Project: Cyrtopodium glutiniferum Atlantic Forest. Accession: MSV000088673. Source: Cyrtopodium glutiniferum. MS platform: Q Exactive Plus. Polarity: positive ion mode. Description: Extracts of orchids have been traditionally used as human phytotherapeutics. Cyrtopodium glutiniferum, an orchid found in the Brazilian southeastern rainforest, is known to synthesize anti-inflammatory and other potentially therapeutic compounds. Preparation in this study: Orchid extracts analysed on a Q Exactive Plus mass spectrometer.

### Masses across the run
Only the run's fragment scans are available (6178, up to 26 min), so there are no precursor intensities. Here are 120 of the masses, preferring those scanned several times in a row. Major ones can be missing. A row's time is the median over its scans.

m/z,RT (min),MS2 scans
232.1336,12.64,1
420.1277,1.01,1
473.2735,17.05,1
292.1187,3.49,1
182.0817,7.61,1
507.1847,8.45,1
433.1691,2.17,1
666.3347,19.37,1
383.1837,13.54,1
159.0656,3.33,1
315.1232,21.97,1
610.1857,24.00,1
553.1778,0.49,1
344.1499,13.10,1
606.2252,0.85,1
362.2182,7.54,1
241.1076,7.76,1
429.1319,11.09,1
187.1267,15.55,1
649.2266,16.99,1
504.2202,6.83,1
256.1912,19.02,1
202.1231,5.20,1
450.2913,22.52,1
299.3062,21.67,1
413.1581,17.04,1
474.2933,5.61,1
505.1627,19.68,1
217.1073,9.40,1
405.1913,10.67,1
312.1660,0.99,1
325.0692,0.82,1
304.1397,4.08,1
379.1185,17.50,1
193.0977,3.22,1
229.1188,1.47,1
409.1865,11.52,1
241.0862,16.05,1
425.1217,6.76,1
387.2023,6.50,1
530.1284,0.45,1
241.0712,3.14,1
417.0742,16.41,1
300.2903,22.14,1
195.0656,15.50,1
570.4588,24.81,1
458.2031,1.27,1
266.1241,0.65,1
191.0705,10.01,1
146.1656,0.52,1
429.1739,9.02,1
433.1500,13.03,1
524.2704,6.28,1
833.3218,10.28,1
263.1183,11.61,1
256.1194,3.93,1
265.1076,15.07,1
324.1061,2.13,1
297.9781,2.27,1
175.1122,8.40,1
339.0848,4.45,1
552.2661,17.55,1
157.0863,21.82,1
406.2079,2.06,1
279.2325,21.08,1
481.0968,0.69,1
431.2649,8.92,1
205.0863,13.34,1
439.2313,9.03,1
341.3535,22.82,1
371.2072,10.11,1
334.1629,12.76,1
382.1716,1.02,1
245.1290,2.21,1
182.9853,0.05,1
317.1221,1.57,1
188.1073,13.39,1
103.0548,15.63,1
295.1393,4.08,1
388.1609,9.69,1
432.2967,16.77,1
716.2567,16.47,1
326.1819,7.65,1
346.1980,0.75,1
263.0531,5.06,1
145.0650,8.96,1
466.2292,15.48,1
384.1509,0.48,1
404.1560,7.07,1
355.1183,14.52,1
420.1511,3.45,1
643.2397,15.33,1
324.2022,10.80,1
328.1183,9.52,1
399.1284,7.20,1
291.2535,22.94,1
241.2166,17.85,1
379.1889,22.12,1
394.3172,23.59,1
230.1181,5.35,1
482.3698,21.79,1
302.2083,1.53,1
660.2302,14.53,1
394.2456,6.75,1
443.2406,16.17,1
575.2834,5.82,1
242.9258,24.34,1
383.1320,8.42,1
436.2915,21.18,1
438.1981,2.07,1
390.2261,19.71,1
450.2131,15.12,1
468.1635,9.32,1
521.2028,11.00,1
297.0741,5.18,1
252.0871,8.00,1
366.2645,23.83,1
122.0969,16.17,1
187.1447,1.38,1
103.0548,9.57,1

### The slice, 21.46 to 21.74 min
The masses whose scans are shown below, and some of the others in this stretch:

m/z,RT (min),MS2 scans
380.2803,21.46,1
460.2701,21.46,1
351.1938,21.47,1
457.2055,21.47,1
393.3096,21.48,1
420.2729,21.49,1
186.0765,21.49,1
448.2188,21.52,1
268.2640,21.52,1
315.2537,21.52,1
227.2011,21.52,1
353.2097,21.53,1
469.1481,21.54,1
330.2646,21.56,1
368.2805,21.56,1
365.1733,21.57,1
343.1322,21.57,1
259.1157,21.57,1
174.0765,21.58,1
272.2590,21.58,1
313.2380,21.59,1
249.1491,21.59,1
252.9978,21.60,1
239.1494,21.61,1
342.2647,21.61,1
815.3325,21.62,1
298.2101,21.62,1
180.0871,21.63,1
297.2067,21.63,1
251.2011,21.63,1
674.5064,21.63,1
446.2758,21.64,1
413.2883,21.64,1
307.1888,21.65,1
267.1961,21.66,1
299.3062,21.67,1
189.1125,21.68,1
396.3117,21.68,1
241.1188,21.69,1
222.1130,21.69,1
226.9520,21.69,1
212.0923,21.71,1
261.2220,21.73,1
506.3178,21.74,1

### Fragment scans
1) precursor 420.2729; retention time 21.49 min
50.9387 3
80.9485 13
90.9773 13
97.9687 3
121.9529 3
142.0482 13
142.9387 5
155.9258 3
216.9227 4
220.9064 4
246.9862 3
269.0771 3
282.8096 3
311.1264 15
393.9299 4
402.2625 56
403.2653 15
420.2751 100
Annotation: Best ion formula, uncertain: C22H39NNaO5+. This scan alone may not settle the call.
Candidates for C22H39NO5 [M+Na]+, with the chance of each:
- Prostaglandin E1 Ethanolamide, CCCCCC(O)C=CC1C(O)CC(=O)C1CCCCCCC(=O)NCCO (0.07)
- Prostaglandin F2-alpha Ethanolamide, CCCCCC(O)C=CC1C(O)CC(O)C1CC=CCCCC(=O)NCCO (0.04)
- none of these (0.89)

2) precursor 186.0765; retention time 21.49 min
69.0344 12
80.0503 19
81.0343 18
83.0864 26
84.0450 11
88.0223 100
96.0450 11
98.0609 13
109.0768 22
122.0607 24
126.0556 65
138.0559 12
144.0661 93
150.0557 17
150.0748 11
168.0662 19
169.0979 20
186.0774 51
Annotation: Composition C8H12NO4+; not identified further.
Candidates, with the chance of each:
- N-Acetyl-D-Mannosamine, CC(=O)NC(C=O)C(O)C(O)C(O)CO as [M+H-2H2O]+ (0.22)
- 2-Acetamidoglucal, CC(=O)NC1=COC(CO)C(O)C1O as [M+H-H2O]+ (0.06)
- CC(=O)NC1C2OCC(O2)C(O)C1O as [M+H-H2O]+ (0.04)
- none of these (0.68)

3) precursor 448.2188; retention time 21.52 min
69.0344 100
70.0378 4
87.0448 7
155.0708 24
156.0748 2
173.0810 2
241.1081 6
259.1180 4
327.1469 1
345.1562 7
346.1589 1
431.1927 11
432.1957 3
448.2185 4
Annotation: Tentatively CC1CC(=O)OC(C)CC(=O)OC(C)CC(=O)OC(C)CC(=O)OC(C)CC(=O)O1 (C20H30O10, [M+NH4]+). Likely class: Carboxylic acids and derivatives.
Candidates for C20H30O10 [M+NH4]+, with the chance of each:
- CC1CC(=O)OC(C)CC(=O)OC(C)CC(=O)OC(C)CC(=O)OC(C)CC(=O)O1 (0.52)
- none of these (0.48)

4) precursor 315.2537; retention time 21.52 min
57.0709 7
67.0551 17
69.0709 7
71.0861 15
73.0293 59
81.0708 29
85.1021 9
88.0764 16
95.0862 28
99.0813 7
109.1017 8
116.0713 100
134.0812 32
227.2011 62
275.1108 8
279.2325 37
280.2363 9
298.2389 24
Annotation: Best ion formula, uncertain: C18H35O4+.

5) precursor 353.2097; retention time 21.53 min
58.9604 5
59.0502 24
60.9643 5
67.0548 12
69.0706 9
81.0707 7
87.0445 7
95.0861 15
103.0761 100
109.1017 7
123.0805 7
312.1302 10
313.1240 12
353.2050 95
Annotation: Formula candidates: C16H34O6P+ 0.50; C21H30NaO3+ 0.10. By mass alone: 109.1017 C8H13+, 103.0761 C5H11O2+, 95.0861 C7H11+, 69.0706 C5H9+, 67.0548 C5H7+.

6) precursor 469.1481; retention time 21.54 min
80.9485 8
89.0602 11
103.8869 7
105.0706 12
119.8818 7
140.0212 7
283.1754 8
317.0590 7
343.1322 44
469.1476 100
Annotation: Appears at about the same time as scan 3, and the two masses fit one molecule, C20H30O10, as [M+NH4]+ there and [M+K]+ here. The ion is then C20H30KO10+.

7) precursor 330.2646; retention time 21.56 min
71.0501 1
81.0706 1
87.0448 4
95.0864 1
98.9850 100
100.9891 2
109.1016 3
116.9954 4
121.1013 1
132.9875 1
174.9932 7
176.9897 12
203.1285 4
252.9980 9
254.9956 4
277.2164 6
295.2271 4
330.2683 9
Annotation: Ion C18H36NO4+, likely [M+NH4]+ of C18H32O4; structure open. Much of the strong signal is not assigned to this ion.

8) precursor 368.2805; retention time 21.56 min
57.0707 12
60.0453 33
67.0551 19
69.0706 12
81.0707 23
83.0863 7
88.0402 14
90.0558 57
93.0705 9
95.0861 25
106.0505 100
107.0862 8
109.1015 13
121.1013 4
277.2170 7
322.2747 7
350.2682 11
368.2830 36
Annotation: Composition C21H38NO4+; not identified further. Likely class: Carboxylic acids and derivatives.

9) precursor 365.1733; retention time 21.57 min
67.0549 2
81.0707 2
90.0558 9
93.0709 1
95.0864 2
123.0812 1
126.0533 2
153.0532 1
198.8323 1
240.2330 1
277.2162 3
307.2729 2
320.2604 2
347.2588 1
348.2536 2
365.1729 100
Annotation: By mass alone: 123.0812 C8H11O+, 95.0864 C7H11+, 90.0558 C3H8NO2+, 81.0707 C6H9+, 67.0549 C5H7+.

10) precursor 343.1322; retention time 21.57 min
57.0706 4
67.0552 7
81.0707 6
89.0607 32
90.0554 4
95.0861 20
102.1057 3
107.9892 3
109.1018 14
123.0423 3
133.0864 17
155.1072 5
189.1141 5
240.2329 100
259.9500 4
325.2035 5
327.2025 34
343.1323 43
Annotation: By mass alone: 155.1072 C9H15O2+, 133.0864 C6H13O3+, 109.1018 C8H13+, 95.0861 C7H11+, 81.0707 C6H9+.

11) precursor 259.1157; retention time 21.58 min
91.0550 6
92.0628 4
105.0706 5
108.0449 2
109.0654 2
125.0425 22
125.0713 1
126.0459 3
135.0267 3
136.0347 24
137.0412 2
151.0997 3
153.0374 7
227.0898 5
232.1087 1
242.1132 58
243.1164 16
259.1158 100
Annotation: Assigned ions: 153.0374 C8H9OS+, 125.0425 C7H9S+. Ion C16H19OS+, likely [M+H]+ of C16H18OS; structure open.
Candidates for C16H18OS [M+H]+, with the chance of each:
- 4-(3,4-dimethylphenyl)sulfinyl-1,2-dimethylbenzene, Cc1ccc(S(=O)c2ccc(C)c(C)c2)cc1C (0.13)
- 1-(2,4-dimethylphenyl)sulfinyl-2,4-dimethylbenzene, Cc1ccc(S(=O)c2ccc(C)cc2C)c(C)c1 (0.12)
- 2-(2,6-dimethylphenyl)sulfinyl-1,3-dimethylbenzene, Cc1cccc(C)c1S(=O)c1c(C)cccc1C (0.09)
- 2-(2,5-dimethylphenyl)sulfinyl-1,4-dimethylbenzene, Cc1ccc(C)c(S(=O)c2cc(C)ccc2C)c1 (0.05)
- 1-(2,3-dimethylphenyl)sulfinyl-2,3-dimethylbenzene, Cc1cccc(S(=O)c2cccc(C)c2C)c1C (0.03)
- none of these (0.58)

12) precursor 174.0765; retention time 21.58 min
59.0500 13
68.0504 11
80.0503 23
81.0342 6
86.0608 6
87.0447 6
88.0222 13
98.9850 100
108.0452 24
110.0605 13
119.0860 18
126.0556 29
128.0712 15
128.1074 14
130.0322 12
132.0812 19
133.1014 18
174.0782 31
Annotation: Assigned product ions: 126.0556 C6H8NO2+, 108.0452 C6H6NO+. Best ion formula, uncertain: C7H12NO4+.

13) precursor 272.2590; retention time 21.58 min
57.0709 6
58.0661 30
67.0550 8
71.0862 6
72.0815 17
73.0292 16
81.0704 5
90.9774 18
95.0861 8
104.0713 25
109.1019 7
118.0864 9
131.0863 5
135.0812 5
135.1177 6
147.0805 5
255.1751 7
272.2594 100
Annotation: Peaks explained: 104.0713 C4H10NO2+, 58.0661 C3H8N+. Ion C16H34NO2+, likely [M+H]+ of C16H33NO2; structure open.
Candidates for C16H33NO2 [M+H]+, with the chance of each:
- 2-(Dodecyldimethylammonio)acetate, CCCCCCCCCCCC[N+](C)(C)CC(=O)[O-] (0.26)
- none of these (0.74)

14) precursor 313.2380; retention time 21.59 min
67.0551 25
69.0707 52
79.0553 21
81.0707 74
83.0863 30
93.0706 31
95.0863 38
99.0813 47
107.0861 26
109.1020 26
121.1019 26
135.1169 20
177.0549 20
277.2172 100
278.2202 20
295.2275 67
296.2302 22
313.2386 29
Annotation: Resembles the [M+H-H2O]+ spectrum of FA 18:2;O3 (m/z 311.2217); the precursor differs by +H2. (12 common, 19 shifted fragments) Ion formula C18H33O4+. The link is tentative.

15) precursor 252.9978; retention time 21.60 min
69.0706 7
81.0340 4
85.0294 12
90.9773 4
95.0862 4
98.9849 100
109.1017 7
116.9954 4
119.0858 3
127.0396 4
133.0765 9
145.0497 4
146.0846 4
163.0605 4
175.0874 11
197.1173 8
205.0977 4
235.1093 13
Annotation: By mass alone: 85.0294 C4H5O2+.

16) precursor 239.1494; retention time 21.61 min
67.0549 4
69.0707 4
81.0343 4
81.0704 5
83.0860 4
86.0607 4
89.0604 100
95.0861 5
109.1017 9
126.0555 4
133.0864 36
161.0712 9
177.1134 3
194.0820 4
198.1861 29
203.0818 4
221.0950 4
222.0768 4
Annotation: Fragments: 133.0864 C6H13O3+, 109.1017 C8H13+, 95.0861 C7H11+, 89.0604 C4H9O2+, 83.0860 C6H11+, 81.0704 C6H9+. [M+H]+ of C10H22O6; a weak lead is pentaethylene glycol, OCCOCCOCCOCCOCCO or something close to it.
Candidates for C10H22O6 [M+H]+, with the chance of each:
- pentaethylene glycol, OCCOCCOCCOCCOCCO (0.43)
- none of these (0.57)

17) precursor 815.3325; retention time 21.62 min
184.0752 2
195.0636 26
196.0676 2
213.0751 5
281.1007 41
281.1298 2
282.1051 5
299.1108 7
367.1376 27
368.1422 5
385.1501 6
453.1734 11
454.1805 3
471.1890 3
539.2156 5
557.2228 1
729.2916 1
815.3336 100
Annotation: Likely CC(O)CC(=O)OC(C)CC(=O)OC(C)CC(=O)OC(C)CC(=O)OC(C)CC(=O)OC(C)CC(=O)OC(C)CC(=O)OC(C)CC(=O)OC(C)CC(=O)O (C36H56O19, [M+Na]+). Likely class: Carboxylic acids and derivatives.
Candidates for C36H56O19 [M+Na]+, with the chance of each:
- CC(O)CC(=O)OC(C)CC(=O)OC(C)CC(=O)OC(C)CC(=O)OC(C)CC(=O)OC(C)CC(=O)OC(C)CC(=O)OC(C)CC(=O)OC(C)CC(=O)O (0.78)
- none of these (0.22)

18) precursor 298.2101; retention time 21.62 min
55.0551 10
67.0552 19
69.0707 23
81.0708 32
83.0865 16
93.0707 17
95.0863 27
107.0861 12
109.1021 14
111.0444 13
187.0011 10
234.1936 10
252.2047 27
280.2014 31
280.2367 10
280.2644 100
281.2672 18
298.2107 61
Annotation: Composition C17H29O4+; not identified further. The selected precursor is its M+1 isotope peak.

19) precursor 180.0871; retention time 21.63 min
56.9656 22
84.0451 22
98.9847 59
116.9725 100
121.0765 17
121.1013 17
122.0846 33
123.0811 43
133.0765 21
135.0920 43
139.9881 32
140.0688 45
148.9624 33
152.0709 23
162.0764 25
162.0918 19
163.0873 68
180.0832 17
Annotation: Peaks explained: 162.0764 C6H12NO4+, 84.0451 C4H6NO+. Ion C6H14NO5+, likely [M+H]+ of C6H13NO5; structure open. Much of the strong signal is not assigned to this ion.

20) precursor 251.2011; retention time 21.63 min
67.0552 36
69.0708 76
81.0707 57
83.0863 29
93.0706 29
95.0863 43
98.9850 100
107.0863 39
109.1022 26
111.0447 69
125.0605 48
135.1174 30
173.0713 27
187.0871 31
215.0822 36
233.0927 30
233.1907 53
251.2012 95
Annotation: Peaks explained: 111.0447 C6H7O2+, 69.0708 C5H9+. Composition C16H27O2+; not identified further.

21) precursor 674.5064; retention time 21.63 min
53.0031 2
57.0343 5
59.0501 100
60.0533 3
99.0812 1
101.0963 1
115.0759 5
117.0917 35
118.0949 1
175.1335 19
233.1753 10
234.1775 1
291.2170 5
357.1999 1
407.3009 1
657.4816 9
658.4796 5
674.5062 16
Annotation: PPG (11), CC(O)COC(C)COC(C)COC(C)COC(C)COC(C)COC(C)COC(C)COC(C)COC(C)COC(C)CO; C33H68O12, [M+NH4]+. No standard was run.
Candidates for C33H68O12 [M+NH4]+, with the chance of each:
- PPG (11), CC(O)COC(C)COC(C)COC(C)COC(C)COC(C)COC(C)COC(C)COC(C)COC(C)COC(C)CO (0.94)
- none of these (0.06)

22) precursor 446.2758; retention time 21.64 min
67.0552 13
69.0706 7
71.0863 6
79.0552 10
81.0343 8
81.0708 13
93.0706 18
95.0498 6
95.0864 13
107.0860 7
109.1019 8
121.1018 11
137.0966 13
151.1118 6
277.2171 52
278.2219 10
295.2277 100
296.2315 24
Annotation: Fragment formulas: 295.2277 C18H31O3+, 277.2171 C18H29O2+. Ion C22H40NO8+, likely [M+NH4]+ of C22H36O8; structure open.

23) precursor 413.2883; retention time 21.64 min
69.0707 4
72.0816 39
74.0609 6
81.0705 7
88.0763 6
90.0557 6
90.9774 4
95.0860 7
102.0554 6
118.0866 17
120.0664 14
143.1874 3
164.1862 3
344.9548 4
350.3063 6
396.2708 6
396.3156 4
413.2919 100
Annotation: By mass alone: 120.0664 C4H10NO3+, 118.0866 C5H12NO2+, 95.0860 C7H11+, 81.0705 C6H9+, 72.0816 C4H10N+.

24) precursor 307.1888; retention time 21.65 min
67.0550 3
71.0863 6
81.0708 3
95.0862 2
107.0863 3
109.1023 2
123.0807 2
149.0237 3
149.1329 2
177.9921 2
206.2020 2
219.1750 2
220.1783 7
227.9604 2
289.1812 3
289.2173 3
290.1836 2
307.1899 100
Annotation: Best ion formula, uncertain: C16H28NaO4+. Another ion of the same compound would help confirm this.

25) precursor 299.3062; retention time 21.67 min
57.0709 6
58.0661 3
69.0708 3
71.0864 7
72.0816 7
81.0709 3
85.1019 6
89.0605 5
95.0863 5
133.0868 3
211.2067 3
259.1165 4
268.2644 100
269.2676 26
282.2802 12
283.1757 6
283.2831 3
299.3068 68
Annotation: Fragment formulas: 282.2802 C18H36NO+, 268.2644 C17H34NO+, 72.0816 C4H10N+, 71.0864 C5H11+. [M+H]+ of C18H38N2O; a weak lead is N-[3-(methylamino)propyl]tetradecanamide, CCCCCCCCCCCCCC(=O)NCCCNC or something close to it.

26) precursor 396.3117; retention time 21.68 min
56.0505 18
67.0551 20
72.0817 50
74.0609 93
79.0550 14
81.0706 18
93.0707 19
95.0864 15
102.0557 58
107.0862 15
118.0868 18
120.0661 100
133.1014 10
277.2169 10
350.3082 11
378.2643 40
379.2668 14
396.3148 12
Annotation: Composition C23H42NO4+; not identified further. Likely class: Carboxylic acids and derivatives.

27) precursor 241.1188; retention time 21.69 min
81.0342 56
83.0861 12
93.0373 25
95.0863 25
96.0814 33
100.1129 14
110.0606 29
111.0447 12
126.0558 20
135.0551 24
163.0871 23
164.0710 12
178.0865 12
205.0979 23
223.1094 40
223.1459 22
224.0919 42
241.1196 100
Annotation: Composition C11H17N2O4+; not identified further.

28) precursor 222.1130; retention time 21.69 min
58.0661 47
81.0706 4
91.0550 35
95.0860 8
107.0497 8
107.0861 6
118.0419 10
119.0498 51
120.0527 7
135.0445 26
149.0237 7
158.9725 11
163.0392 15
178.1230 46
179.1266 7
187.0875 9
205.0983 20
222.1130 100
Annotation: Peaks explained: 178.1230 C11H16NO+, 119.0498 C8H7O+, 58.0661 C3H8N+. Composition C12H16NO3+; not identified further.

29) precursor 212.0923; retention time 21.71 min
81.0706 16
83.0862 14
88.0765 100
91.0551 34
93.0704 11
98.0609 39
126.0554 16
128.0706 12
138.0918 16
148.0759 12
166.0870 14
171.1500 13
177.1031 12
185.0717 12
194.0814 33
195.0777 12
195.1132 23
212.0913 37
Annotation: Composition C10H14NO4+; not identified further.

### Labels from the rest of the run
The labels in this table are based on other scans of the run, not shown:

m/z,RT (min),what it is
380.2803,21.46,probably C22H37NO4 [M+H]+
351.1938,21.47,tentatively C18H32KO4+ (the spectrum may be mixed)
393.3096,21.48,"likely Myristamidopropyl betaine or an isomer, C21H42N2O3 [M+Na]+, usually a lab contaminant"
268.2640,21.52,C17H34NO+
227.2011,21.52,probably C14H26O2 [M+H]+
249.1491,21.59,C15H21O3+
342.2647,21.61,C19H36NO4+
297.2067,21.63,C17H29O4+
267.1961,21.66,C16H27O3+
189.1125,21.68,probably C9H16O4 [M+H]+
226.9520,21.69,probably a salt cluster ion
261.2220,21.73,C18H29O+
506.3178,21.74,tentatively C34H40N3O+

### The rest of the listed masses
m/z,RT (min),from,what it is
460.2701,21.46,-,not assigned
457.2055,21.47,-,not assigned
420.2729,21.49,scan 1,tentatively C22H39NNaO5+
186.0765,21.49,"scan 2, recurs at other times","C8H12NO4+ (perhaps background, or a peak's tail)"
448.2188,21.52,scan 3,"tentatively CC1CC(=O)OC(C)CC(=O)OC(C)CC(=O)OC(C)CC(=O)OC(C)CC(=O)O1, C20H30O10 [M+NH4]+, usually a lab contaminant"
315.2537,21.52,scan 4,tentatively C18H35O4+
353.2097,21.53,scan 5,not assigned
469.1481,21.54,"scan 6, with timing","probably [M+K]+ of the molecule that gives 448.2188 (C20H30O10), usually a lab contaminant"
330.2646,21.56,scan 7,probably C18H32O4 [M+NH4]+ (the spectrum may be mixed)
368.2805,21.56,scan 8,C21H38NO4+
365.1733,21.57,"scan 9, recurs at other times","not assigned (perhaps background, or a peak's tail)"
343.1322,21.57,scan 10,not assigned
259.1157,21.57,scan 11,probably C16H18OS [M+H]+
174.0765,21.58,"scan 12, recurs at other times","tentatively C7H12NO4+ (perhaps background, or a peak's tail)"
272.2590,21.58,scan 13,probably C16H33NO2 [M+H]+
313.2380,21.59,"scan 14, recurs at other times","C18H33O4+ (perhaps background, or a peak's tail)"
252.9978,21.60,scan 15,not assigned
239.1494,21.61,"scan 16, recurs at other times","tentatively pentaethylene glycol or an isomer, C10H22O6 [M+H]+, usually a lab contaminant (perhaps background, or a peak's tail)"
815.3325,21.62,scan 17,"likely CC(O)CC(=O)OC(C)CC(=O)OC(C)CC(=O)OC(C)CC(=O)OC(C)CC(=O)OC(C)CC(=O)OC(C)CC(=O)OC(C)CC(=O)OC(C)CC(=O)O, C36H56O19 [M+Na]+, usually a lab contaminant"
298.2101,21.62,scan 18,perhaps an isotope peak of C17H29O4+
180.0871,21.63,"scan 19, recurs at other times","probably C6H13NO5 [M+H]+ (the spectrum may be mixed) (perhaps background, or a peak's tail)"
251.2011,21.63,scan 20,C16H27O2+
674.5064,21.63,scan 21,"PPG (11), C33H68O12 [M+NH4]+, usually a lab contaminant"
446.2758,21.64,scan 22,probably C22H36O8 [M+NH4]+
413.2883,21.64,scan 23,not assigned
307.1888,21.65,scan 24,tentatively C16H28NaO4+
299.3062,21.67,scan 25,"tentatively N-[3-(methylamino)propyl]tetradecanamide or an isomer, C18H38N2O [M+H]+, usually a lab contaminant"
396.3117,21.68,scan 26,C23H42NO4+
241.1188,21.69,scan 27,C11H17N2O4+
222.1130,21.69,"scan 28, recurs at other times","C12H16NO3+ (perhaps background, or a peak's tail)"
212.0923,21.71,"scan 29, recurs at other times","C10H14NO4+ (perhaps background, or a peak's tail)"

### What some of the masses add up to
- At 21.52 min, 2 masses probably come from one molecule, tentatively CC1CC(=O)OC(C)CC(=O)OC(C)CC(=O)OC(C)CC(=O)OC(C)CC(=O)O1 (C20H30O10), usually a lab contaminant: 448.2188 [M+NH4]+ and 469.1481 [M+K]+.